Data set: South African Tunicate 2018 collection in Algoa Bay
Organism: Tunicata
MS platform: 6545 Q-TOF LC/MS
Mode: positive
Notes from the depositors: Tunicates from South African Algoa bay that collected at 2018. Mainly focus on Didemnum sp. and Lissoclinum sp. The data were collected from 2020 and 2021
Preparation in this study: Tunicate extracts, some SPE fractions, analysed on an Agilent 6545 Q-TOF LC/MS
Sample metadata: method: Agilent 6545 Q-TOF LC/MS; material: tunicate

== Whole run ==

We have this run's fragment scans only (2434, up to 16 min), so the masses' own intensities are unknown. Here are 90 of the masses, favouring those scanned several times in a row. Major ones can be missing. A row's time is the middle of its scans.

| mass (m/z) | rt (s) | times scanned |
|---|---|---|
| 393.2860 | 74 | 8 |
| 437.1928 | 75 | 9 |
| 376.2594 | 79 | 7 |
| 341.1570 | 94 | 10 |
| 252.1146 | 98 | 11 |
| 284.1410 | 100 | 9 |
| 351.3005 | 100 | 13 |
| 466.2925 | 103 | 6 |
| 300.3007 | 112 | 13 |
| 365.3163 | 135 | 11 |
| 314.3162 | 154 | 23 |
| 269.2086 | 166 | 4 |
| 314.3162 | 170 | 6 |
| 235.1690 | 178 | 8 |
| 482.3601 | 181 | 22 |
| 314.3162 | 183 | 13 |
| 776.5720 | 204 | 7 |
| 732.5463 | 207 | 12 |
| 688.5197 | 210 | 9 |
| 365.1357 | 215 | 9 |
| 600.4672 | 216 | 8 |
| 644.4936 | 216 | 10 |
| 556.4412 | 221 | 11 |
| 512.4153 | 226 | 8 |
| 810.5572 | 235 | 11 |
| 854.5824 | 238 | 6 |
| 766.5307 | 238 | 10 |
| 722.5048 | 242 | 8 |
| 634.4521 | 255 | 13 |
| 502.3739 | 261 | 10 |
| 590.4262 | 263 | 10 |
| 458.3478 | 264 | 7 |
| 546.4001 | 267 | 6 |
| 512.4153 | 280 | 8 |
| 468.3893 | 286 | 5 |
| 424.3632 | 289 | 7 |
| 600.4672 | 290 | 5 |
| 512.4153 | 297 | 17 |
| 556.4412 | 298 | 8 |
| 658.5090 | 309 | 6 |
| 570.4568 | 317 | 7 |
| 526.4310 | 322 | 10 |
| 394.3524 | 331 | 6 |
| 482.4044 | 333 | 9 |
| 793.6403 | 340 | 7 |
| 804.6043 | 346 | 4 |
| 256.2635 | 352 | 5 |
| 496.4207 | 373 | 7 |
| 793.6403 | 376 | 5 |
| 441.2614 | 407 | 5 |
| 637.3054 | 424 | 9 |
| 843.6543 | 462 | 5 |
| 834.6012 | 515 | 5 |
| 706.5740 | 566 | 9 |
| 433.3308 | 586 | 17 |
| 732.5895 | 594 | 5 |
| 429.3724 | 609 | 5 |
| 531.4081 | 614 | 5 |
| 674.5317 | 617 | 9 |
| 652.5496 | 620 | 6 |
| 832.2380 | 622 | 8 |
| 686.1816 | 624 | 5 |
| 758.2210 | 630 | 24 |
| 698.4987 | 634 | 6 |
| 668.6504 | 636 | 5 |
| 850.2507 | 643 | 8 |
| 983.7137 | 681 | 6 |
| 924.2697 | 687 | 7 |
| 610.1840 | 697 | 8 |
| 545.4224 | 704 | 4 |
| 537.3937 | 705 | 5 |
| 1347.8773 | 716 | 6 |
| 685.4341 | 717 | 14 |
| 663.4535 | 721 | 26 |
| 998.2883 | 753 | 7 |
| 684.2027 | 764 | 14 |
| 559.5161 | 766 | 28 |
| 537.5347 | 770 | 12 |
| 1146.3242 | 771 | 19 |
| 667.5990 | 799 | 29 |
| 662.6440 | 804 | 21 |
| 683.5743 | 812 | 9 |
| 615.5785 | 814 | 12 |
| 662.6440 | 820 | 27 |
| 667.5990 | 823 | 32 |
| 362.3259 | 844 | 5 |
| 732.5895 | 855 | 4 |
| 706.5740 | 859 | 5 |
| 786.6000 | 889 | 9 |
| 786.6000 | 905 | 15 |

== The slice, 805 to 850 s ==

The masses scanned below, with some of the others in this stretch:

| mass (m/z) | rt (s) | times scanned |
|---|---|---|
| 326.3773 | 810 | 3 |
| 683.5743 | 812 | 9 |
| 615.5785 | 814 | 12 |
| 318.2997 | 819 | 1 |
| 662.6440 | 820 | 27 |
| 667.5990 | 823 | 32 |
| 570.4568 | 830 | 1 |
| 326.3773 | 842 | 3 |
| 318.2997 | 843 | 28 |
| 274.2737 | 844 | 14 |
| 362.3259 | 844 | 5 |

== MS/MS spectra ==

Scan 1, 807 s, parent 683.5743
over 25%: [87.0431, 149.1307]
Likely formula C43H80O3 ([M+K]+, ion C43H80KO3+). This ion alone may not settle the call. (p = 0.78).
Peaks:
- m/z 87.0431 C4H7O2+

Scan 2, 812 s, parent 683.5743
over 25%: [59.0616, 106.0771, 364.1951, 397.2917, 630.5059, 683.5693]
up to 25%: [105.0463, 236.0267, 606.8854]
Best ion formula, uncertain: C43H80KO3+. This ion alone may not settle the call.

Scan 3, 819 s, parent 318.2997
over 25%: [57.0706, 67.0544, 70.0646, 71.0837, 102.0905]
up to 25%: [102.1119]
Ion formula C18H40NO3+; adduct and structure open. (p = 0.94).
Peaks:
- m/z 67.0544 C5H7+
- m/z 57.0706 C4H9+

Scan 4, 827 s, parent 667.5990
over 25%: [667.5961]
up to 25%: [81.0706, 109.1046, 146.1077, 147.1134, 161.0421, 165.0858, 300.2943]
Best ion formula, uncertain: C43H80NaO3+. This ion alone may not settle the call.

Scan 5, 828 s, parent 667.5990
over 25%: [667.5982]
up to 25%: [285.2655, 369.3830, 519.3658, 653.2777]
Best ion formula, uncertain: C43H80NaO3+. This ion alone may not settle the call.

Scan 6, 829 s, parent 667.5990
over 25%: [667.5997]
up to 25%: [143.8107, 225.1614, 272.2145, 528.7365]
Likely formula C43H80O3 ([M+Na]+, ion C43H80NaO3+). This ion alone may not settle the call. (p = 0.73).
Peaks:
- m/z 667.5997 precursor
- m/z 272.2145 C19H28O+•

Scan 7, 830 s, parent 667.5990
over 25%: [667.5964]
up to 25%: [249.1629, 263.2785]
Best ion formula, uncertain: C43H80NaO3+. This ion alone may not settle the call.

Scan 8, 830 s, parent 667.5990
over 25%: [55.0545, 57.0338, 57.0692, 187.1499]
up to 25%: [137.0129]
Best ion formula, uncertain: C43H80NaO3+. This ion alone may not settle the call. (p = 0.75).
Peaks:
- m/z 57.0692 C4H9+
- m/z 57.0338 C3H5O+
- m/z 55.0545 C4H7+

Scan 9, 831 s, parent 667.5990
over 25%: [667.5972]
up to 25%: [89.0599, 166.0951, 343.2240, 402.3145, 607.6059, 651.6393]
Best ion formula, uncertain: C43H80NaO3+. This ion alone may not settle the call.

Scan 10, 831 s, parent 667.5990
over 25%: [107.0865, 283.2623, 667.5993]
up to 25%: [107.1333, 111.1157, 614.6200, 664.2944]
Best ion formula, uncertain: C43H80NaO3+. This ion alone may not settle the call.

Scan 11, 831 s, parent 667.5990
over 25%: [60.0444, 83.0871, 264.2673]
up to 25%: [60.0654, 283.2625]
Best ion formula, uncertain: C43H80NaO3+. This ion alone may not settle the call. Some main peaks are unassigned, so the spectrum may be mixed.

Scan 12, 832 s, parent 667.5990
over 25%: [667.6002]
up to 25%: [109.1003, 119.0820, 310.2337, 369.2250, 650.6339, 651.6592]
Best ion formula, uncertain: C43H80NaO3+. This ion alone may not settle the call.

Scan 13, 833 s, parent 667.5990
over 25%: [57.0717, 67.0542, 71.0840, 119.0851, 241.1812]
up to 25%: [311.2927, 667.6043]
Best ion formula, uncertain: C43H80NaO3+. This ion alone may not settle the call. (p = 0.73).
Peaks:
- m/z 667.6043 precursor
- m/z 311.2927 C20H39O2+
- m/z 119.0851 C9H11+
- m/z 67.0542 C5H7+

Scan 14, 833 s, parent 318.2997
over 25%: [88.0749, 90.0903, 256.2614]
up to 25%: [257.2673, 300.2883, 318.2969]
Best ion formula, uncertain: C18H40NO3+.

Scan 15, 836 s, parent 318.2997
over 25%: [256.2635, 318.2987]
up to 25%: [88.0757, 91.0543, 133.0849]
Likely formula C18H39NO3 ([M+H]+, ion C18H40NO3+). (p = 0.73).
Peaks:
- m/z 318.2987 precursor
- m/z 256.2635 C16H34NO+ (C2H6O2 lost)
- m/z 91.0543 C7H7+
- m/z 88.0757 C4H10NO+

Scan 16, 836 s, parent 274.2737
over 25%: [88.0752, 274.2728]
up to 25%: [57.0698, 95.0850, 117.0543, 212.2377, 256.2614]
Tentatively Lauryldiethanolamine, CCCCCCCCCCCCN(CCO)CCO or a related isomer (C16H35NO2, [M+H]+). (p = 0.56).
Peaks:
- m/z 274.2728 precursor
- m/z 212.2377 C14H30N+ (C2H6O2 lost)
- m/z 95.0850 C7H11+
- m/z 88.0752 C4H10NO+
- m/z 57.0698 C4H9+

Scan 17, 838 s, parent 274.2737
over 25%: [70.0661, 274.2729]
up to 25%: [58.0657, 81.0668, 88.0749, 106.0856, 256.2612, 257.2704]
Likely formula C16H35NO2 ([M+H]+, ion C16H36NO2+). (p = 0.82).
Peaks:
- m/z 274.2729 precursor
- m/z 106.0856 C4H12NO2+
- m/z 88.0749 C4H10NO+
- m/z 70.0661 C4H8N+
- m/z 58.0657 C3H8N+
Ranked candidates:
- Lauryldiethanolamine, CCCCCCCCCCCCN(CCO)CCO as [M+H]+, p=45%
- Palmitic acid, CCCCCCCCCCCCCCCC(=O)O as [M+NH4]+, p=13%
- Methyl pentadecanoate, CCCCCCCCCCCCCCC(=O)OC as [M+NH4]+, p=6%
- something else, p=36%

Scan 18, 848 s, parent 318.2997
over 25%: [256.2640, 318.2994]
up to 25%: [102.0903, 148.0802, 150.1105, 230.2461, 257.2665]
Best ion formula, uncertain: C18H40NO3+. (p = 0.76).
Peaks:
- m/z 318.2994 precursor
- m/z 256.2640 C16H34NO+ (C2H6O2 lost)
- m/z 102.0903 C5H12NO+

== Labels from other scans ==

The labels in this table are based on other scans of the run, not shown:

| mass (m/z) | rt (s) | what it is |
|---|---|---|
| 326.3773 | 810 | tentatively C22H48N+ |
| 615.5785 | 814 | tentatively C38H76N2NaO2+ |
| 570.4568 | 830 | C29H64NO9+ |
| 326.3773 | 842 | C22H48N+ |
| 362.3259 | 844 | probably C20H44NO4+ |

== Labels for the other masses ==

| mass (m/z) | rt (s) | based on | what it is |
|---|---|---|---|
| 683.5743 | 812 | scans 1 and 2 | probably C43H80O3 [M+K]+ |
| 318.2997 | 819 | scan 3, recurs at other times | C18H40NO3+ (perhaps background, or a peak's tail) |
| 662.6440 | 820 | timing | probably [M+NH4]+ of the molecule that gives 667.5990 (C43H80O3) |
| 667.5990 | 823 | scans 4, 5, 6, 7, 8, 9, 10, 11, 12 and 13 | probably C43H80O3 [M+Na]+ |
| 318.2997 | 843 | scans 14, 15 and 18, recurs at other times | probably C18H39NO3 [M+H]+ (perhaps background, or a peak's tail) |
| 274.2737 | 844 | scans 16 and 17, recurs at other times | tentatively Lauryldiethanolamine or an isomer, C16H35NO2 [M+H]+, usually a lab contaminant (perhaps background, or a peak's tail) |

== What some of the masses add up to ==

- At 823 s, 2 masses probably come from one molecule, C43H80O3: 667.5990 [M+Na]+ and 662.6440 [M+NH4]+.